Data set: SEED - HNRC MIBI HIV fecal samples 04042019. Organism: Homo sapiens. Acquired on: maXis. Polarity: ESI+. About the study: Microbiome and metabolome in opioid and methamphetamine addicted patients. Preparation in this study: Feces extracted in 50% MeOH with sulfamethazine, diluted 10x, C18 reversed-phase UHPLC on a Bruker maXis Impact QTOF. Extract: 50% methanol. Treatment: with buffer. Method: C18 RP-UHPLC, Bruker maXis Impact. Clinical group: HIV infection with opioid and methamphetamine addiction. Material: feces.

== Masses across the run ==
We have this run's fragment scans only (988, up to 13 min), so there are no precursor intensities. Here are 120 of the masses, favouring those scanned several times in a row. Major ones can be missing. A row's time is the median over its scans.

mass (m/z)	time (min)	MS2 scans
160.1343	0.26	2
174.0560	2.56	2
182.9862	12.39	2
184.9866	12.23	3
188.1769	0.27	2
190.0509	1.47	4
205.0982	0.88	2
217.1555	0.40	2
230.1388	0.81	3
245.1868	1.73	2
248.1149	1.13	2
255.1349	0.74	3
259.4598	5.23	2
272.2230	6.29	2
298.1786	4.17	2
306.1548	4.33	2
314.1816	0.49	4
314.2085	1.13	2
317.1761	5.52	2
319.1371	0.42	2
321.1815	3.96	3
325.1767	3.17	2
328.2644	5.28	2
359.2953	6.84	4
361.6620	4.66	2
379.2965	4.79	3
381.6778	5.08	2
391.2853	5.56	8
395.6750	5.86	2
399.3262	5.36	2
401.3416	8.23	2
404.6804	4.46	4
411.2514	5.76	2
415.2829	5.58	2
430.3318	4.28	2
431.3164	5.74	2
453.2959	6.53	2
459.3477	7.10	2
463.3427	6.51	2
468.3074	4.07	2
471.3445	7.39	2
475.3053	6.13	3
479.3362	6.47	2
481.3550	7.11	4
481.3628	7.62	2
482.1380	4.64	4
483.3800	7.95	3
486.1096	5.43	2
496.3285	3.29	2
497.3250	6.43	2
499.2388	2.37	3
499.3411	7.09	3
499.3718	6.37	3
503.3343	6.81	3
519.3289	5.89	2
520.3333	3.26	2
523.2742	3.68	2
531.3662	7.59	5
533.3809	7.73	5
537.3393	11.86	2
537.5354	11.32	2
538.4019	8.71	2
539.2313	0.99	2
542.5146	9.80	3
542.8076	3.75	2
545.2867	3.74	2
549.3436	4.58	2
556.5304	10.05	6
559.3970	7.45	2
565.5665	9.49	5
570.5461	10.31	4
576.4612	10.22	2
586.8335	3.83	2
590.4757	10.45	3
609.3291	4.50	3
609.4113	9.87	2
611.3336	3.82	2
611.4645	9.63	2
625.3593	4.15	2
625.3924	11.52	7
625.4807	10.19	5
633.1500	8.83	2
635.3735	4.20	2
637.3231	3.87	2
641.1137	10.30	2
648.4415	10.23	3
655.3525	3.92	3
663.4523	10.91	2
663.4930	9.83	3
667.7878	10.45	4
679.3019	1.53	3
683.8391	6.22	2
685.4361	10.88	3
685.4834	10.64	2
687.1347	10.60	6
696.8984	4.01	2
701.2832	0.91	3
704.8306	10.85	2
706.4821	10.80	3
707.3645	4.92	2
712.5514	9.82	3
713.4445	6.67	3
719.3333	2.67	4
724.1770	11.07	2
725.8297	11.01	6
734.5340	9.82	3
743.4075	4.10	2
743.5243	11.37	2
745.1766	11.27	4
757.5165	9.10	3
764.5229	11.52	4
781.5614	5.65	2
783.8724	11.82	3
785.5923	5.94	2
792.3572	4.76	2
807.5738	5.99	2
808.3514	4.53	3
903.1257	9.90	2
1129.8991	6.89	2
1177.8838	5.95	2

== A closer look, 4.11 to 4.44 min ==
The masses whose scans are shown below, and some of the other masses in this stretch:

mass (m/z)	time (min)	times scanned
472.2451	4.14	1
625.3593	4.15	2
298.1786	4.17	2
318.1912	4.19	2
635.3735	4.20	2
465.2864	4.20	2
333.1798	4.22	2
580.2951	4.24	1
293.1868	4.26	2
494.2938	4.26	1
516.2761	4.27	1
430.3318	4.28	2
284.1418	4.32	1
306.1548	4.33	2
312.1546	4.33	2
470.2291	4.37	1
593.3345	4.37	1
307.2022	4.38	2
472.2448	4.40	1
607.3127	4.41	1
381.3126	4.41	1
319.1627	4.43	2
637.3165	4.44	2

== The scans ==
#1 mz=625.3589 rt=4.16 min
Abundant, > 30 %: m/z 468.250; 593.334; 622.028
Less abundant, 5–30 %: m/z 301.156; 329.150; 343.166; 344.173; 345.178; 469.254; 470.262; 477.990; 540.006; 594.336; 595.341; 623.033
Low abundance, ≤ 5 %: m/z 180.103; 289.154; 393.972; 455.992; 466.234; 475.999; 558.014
Likely formula C34H48N4O7 ([M+H]+, ion C34H49N4O7+).

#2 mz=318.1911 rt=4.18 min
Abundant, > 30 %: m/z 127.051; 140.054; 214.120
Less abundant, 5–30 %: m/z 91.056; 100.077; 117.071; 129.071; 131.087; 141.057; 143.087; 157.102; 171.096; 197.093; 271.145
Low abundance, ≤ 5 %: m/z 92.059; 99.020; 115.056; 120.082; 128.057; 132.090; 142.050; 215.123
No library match. Formula: undetermined. Small ions: 143.087 C11H11+, 131.087 C10H11+, 129.071 C10H9+, 117.071 C9H9+.

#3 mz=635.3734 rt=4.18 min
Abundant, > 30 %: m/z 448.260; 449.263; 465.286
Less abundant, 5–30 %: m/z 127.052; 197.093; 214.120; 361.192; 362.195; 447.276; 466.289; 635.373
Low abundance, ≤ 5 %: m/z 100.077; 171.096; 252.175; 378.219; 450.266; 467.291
Likely CC(C)c1nc(CN(C)C(=O)NC(CCN2CCOCC2)C(=O)NC(CCC(N)Cc2ccccc2)Cc2ccccc2)cs1 (C35H50N6O3S, [M+H]+). Estimated probability 0.77. Class: Carboxylic acids and derivatives.
Chance of each structure for C35H50N6O3S [M+H]+: CC(C)c1nc(CN(C)C(=O)NC(CCN2CCOCC2)C(=O)NC(CCC(N)Cc2ccccc2)Cc2ccccc2)cs1: 0.77; something else: 0.23
Peaks: 635.373 = C35H51N6O3S+ precursor; 361.192 = C23H25N2O2+; 214.120 = C9H16N3O3+; 197.093 = C9H13N2O3+; 171.096 = C8H15N2S+ from *N(C)Cc1csc(C(C)C)n1; 127.052 = C5H7N2O2+; 100.077 = C5H10NO+ methylene-morpholinium

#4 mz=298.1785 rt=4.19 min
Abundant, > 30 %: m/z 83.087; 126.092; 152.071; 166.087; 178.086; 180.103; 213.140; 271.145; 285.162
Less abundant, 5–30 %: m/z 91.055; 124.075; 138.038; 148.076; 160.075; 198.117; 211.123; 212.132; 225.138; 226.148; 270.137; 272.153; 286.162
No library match. Formula: undetermined. Small ions: 91.055 C7H7+, 83.087 C6H11+.

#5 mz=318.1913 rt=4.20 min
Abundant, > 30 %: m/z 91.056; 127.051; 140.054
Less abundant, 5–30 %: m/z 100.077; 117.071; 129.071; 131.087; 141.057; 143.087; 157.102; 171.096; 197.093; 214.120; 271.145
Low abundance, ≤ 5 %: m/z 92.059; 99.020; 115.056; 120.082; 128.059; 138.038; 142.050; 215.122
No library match. Formula: undetermined. Small ions: 131.087 C10H11+, 129.071 C10H9+, 117.071 C9H9+, 91.056 C7H7+.

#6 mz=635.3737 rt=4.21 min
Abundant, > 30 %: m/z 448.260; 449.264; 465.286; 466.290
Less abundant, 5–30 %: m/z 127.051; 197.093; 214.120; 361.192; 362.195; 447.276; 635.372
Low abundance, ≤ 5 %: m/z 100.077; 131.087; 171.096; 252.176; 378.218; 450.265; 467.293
Likely CC(C)c1nc(CN(C)C(=O)NC(CCN2CCOCC2)C(=O)NC(CCC(N)Cc2ccccc2)Cc2ccccc2)cs1 (C35H50N6O3S, [M+H]+). Estimated probability 0.77. Class: Carboxylic acids and derivatives.
Chance of each structure for C35H50N6O3S [M+H]+: CC(C)c1nc(CN(C)C(=O)NC(CCN2CCOCC2)C(=O)NC(CCC(N)Cc2ccccc2)Cc2ccccc2)cs1: 0.77; something else: 0.23
Peaks: 635.372 = C35H51N6O3S+ precursor; 361.192 = C23H25N2O2+; 214.120 = C9H16N3O3+; 197.093 = C9H13N2O3+; 127.051 = C5H7N2O2+; 100.077 = C5H10NO+ methylene-morpholinium

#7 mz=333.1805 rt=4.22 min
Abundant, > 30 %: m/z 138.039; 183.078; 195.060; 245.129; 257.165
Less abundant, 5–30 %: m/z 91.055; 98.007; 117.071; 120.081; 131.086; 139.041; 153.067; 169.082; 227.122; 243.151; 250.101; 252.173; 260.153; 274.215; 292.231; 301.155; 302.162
Likely formula C18H24N2O4 ([M+H]+, ion C18H25N2O4+). This scan alone may not settle the call. Estimated probability 0.83.
Peaks: 301.155 = C17H21N2O3+ (CH4O lost); 257.165 = C16H21N2O+ (C2H4O3 lost); 245.129 = C14H17N2O2+ (C4H8O2 lost); 243.151 = C15H19N2O+ (C3H6O3 lost); 183.078 = C8H11N2O3+ (C10H14O lost); 153.067 = C7H9N2O2+ (C11H16O2 lost); 131.086 = C10H11+; 120.081 = C8H10N+; 117.071 = C9H9+; 91.055 = C7H7+

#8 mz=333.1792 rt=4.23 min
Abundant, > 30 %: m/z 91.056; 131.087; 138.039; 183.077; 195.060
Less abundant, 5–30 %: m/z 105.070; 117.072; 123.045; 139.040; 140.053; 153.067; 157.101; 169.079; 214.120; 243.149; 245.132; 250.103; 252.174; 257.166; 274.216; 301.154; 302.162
Tentative composition C18H25N2O4+. This scan alone may not settle the call. Estimated probability 0.65.
Peaks: 301.154 = C17H21N2O3+ (CH4O lost); 257.166 = C16H21N2O+ (C2H4O3 lost); 245.132 = C14H17N2O2+ (C4H8O2 lost); 243.149 = C15H19N2O+ (C3H6O3 lost); 183.077 = C8H11N2O3+ (C10H14O lost); 169.079 = C11H9N2+ (C7H16O4 lost); 157.101 = C12H13+ (C6H12N2O4 lost); 153.067 = C7H9N2O2+ (C11H16O2 lost); 131.087 = C10H11+; 123.045 = C7H7O2+; 105.070 = C8H9+; 91.056 = C7H7+

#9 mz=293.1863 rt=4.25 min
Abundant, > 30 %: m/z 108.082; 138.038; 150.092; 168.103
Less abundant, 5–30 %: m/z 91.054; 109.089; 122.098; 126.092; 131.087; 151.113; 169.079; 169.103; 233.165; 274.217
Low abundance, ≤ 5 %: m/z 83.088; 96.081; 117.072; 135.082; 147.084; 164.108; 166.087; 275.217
Ion formula C16H25N2O3+; adduct and structure open. This scan alone may not settle the call. Estimated probability 0.93.
Peaks: 233.165 = C14H21N2O+ (C2H4O2 lost); 169.103 = C13H13+; 168.103 = C9H14NO2+ (C7H11NO lost); 166.087 = C9H12NO2+ (C7H13NO lost); 164.108 = C10H14NO+ (C6H11NO2 lost); 151.113 = C10H15O+ (C6H10N2O2 lost); 150.092 = C9H12NO+ (C7H13NO2 lost); 135.082 = C9H11O+ (C7H14N2O2 lost); 131.087 = C10H11+ (C6H14N2O3 lost); 126.092 = C7H12NO+ (C9H13NO2 lost); 122.098 = C8H12N+ (C8H13NO3 lost); 117.072 = C9H9+ (C7H16N2O3 lost); 108.082 = C7H10N+ (C9H15NO3 lost); 96.081 = C6H10N+ (C10H15NO3 lost); 91.054 = C7H7+; 83.088 = C6H11+

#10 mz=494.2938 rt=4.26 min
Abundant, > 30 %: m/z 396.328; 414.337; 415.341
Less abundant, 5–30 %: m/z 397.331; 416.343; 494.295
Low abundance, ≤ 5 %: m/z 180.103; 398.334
Likely formula C27H43NO5S ([M+H]+, ion C27H44NO5S+). Estimated probability 0.81.
Peaks: 494.295 = C27H44NO5S+ precursor; 414.337 = C27H44NO2+ (SO3 lost); 396.328 = C27H42NO+ (H2O4S lost)

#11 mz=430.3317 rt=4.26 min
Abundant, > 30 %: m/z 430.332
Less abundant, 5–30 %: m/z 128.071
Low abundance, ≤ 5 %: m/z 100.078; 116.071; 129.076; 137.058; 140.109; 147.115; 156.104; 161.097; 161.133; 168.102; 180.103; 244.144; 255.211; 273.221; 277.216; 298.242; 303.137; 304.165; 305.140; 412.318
Tentative composition C27H44NO3+. Estimated probability 0.80.
Peaks: 430.332 = C27H44NO3+ precursor; 298.242 = C17H32NO3+ (C10H12 lost); 277.216 = C18H29O2+ (C9H15NO lost); 273.221 = C19H29O+ (C8H15NO2 lost); 255.211 = C19H27+ (C8H17NO3 lost); 180.103 = C10H14NO2+; 168.102 = C9H14NO2+; 161.133 = C12H17+; 161.097 = C11H13O+; 156.104 = C8H14NO2+; 140.109 = C8H14NO+; 128.071 = C6H10NO2+; 116.071 = C5H10NO2+; 100.078 = C5H10NO+

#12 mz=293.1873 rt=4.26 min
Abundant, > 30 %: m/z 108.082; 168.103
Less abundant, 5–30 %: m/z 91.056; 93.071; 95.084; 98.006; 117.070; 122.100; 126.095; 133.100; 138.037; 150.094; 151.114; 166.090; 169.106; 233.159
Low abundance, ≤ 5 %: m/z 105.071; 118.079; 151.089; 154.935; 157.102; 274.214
Ion formula C16H25N2O3+; adduct and structure open. This scan alone may not settle the call. Estimated probability 0.94.
Peaks: 168.103 = C9H14NO2+ (C7H11NO lost); 157.102 = C12H13+ (C4H12N2O3 lost); 151.114 = C10H15O+ (C6H10N2O2 lost); 151.089 = C8H11N2O+ (C8H14O2 lost); 150.094 = C9H12NO+ (C7H13NO2 lost); 117.070 = C9H9+ (C7H16N2O3 lost); 108.082 = C7H10N+ (C9H15NO3 lost); 105.071 = C8H9+ (C8H16N2O3 lost); 93.071 = C7H9+; 91.056 = C7H7+

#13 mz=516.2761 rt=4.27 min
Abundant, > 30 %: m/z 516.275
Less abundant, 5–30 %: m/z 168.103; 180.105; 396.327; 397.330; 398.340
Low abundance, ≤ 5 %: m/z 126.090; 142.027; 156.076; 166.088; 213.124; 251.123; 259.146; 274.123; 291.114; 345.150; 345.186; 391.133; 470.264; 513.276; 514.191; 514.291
Elutes with scan 10, and the two masses fit one molecule, C27H43NO5S, as [M+H]+ there and [M+Na]+ here. That would make the ion C27H43NNaO5S+.
Peaks: 516.275 = C27H43NNaO5S+ precursor; 396.327 = C25H43NNaO+ (C2O4S lost); 345.186 = C19H30NaO2S+ (C8H13NO3 lost); 345.150 = C18H26NaO3S+ (C9H17NO2 lost); 180.105 = C10H14NO2+; 168.103 = C9H14NO2+; 166.088 = C9H12NO2+; 142.027 = C7H5NNaO+; 126.090 = C5H13NNaO+

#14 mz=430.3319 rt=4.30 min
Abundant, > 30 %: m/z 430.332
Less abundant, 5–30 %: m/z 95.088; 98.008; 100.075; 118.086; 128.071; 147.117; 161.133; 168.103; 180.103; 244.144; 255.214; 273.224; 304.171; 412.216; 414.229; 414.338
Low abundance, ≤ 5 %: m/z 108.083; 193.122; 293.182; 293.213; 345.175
Tentative composition C27H44NO3+.

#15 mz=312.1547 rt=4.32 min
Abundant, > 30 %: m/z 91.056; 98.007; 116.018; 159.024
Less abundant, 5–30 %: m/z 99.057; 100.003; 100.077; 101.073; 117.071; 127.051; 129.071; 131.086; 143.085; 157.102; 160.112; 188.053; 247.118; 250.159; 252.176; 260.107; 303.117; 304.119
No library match. Formula: undetermined. Small ions: 157.102 C12H13+, 117.071 C9H9+, 101.073 C4H9N2O+, 100.003 C3H2NO3+, 99.057 C4H7N2O+, 91.056 C7H7+.

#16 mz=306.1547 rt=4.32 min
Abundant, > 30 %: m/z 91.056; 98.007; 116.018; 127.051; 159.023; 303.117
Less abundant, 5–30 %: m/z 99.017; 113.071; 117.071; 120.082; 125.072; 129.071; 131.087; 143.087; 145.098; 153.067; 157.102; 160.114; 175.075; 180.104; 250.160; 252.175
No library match. Formula: undetermined. Small ions: 160.114 C11H14N+, 131.087 C10H11+, 117.071 C9H9+.

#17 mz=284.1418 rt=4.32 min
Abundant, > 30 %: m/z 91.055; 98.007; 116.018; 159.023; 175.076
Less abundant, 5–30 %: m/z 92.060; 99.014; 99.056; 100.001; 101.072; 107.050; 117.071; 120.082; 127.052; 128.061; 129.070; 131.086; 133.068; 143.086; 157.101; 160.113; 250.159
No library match. Formula: undetermined. Small ions: 120.082 C8H10N+, 101.072 C4H9N2O+, 99.056 C4H7N2O+, 91.055 C7H7+.

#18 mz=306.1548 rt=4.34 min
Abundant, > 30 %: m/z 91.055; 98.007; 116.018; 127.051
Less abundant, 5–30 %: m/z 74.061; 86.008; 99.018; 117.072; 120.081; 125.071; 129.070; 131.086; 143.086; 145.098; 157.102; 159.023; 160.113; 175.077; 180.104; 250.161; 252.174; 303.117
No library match. Formula: undetermined. Small ions: 157.102 C12H13+, 117.072 C9H9+, 99.018 C3H3N2O2+, 91.055 C7H7+, 74.061 C3H8NO+.

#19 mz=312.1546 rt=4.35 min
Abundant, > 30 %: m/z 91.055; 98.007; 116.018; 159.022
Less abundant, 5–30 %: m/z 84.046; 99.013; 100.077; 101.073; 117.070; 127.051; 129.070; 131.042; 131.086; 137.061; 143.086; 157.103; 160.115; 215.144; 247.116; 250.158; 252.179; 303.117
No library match. Formula: undetermined. Small ions: 157.103 C12H13+, 101.073 C4H9N2O+, 91.055 C7H7+, 84.046 C4H6NO+.

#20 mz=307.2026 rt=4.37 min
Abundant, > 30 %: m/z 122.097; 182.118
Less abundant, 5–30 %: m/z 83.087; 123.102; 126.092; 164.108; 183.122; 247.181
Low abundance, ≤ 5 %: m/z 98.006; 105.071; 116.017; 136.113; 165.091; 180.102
Tentative composition C17H27N2O3+. Estimated probability 0.51.
Peaks: 247.181 = C15H23N2O+ (C2H4O2 lost); 182.118 = C10H16NO2+ (C7H11NO lost); 180.102 = C10H14NO2+ (C7H13NO lost); 164.108 = C10H14NO+ (C7H13NO2 lost); 136.113 = C9H14N+ (C8H13NO3 lost); 126.092 = C7H12NO+ (C10H15NO2 lost); 122.097 = C8H12N+ (C9H15NO3 lost); 83.087 = C6H11+

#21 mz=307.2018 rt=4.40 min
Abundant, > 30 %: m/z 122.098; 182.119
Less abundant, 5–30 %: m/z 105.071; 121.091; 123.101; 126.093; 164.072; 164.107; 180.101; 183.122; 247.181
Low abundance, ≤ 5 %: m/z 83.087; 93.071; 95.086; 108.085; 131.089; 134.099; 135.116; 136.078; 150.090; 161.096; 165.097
Tentative composition C17H27N2O3+. Estimated probability 0.51.
Peaks: 247.181 = C15H23N2O+ (C2H4O2 lost); 182.119 = C10H16NO2+ (C7H11NO lost); 180.101 = C10H14NO2+ (C7H13NO lost); 164.107 = C10H14NO+ (C7H13NO2 lost); 164.072 = C9H10NO2+ (C8H17NO lost); 136.078 = C8H10NO+ (C9H17NO2 lost); 126.093 = C7H12NO+ (C10H15NO2 lost); 122.098 = C8H12N+ (C9H15NO3 lost); 105.071 = C8H9+

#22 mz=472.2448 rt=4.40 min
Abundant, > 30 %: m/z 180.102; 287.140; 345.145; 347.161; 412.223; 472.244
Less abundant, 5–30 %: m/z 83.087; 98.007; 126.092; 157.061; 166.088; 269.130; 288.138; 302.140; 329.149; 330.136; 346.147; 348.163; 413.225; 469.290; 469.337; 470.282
Likely formula C25H33N3O6 ([M+H]+, ion C25H34N3O6+). Estimated probability 0.89.
Peaks: 472.244 = C25H34N3O6+ precursor; 412.223 = C23H30N3O4+ (C2H4O2 lost); 347.161 = C18H23N2O5+ (C7H11NO lost); 345.145 = C18H21N2O5+ (C7H13NO lost); 330.136 = C18H20NO5+ (C7H14N2O lost); 329.149 = C18H21N2O4+ (C7H13NO2 lost); 288.138 = C15H18N3O3+ (C10H16O3 lost); 287.140 = C16H19N2O3+ (C9H15NO3 lost); 269.130 = C16H17N2O2+; 180.102 = C10H14NO2+; 166.088 = C9H12NO2+; 157.061 = C6H9N2O3+; 126.092 = C7H12NO+; 83.087 = C6H11+

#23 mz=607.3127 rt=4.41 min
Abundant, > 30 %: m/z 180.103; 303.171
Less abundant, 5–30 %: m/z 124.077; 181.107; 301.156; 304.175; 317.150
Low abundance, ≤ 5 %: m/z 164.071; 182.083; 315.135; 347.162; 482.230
Tentative composition C33H43N4O7+. Estimated probability 0.77.
Peaks: 301.156 = C17H21N2O3+; 180.103 = C10H14NO2+; 124.077 = C7H10NO+

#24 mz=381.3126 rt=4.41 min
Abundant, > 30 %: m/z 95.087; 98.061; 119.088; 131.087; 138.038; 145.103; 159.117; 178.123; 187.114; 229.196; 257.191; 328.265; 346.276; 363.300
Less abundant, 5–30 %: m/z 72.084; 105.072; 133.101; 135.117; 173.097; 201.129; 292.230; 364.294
Likely formula C22H40N2O3 ([M+H]+, ion C22H41N2O3+). Estimated probability 0.80.
Chance of each structure for C22H40N2O3 [M+H]+: CCCCCC(O)C=CC1CCC(=O)C1CCCCC(=O)NCCCCN (in silico): 0.13; something else: 0.87
Peaks: 363.300 = C22H39N2O2+ (H2O lost); 346.276 = C22H36NO2+ (H2O + NH3 lost); 328.265 = C22H34NO+ (2 H2O + NH3 lost); 292.230 = C18H30NO2+ (C4H11NO lost); 201.129 = C14H17O+; 187.114 = C13H15O+; 178.123 = C11H16NO+; 173.097 = C12H13O+; 159.117 = C12H15+; 145.103 = C11H13+; 135.117 = C10H15+; 133.101 = C10H13+; 131.087 = C10H11+; 105.072 = C8H9+; 98.061 = C5H8NO+; 95.087 = C7H11+

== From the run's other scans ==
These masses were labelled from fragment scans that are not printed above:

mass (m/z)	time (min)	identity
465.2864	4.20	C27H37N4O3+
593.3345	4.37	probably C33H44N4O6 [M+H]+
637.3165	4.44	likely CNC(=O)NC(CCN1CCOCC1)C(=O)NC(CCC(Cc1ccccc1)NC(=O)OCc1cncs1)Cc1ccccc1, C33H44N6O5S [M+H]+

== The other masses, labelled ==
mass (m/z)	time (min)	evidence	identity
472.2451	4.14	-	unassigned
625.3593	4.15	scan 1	probably C34H48N4O7 [M+H]+
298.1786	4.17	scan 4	unassigned
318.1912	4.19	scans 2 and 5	unassigned
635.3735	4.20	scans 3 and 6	likely CC(C)c1nc(CN(C)C(=O)NC(CCN2CCOCC2)C(=O)NC(CCC(N)Cc2ccccc2)Cc2ccccc2)cs1, C35H50N6O3S [M+H]+
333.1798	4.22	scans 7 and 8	probably C18H24N2O4 [M+H]+
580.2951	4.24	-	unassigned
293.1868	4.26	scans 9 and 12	probably C16H25N2O3+
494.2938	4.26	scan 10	probably C27H43NO5S [M+H]+
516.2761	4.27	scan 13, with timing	probably [M+Na]+ of the molecule that gives 494.2938 (C27H43NO5S)
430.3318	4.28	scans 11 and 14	tentatively C27H44NO3+
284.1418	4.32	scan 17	unassigned
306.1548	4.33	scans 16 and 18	unassigned
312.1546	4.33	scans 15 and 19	unassigned
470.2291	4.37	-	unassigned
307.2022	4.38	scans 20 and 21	tentatively C17H27N2O3+
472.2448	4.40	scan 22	probably C25H33N3O6 [M+H]+
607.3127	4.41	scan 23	tentatively C33H43N4O7+
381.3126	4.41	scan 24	probably C22H40N2O3 [M+H]+
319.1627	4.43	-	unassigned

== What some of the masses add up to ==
- At 4.26 min, 2 masses probably come from one molecule, C27H43NO5S: 494.2938 [M+H]+ and 516.2761 [M+Na]+.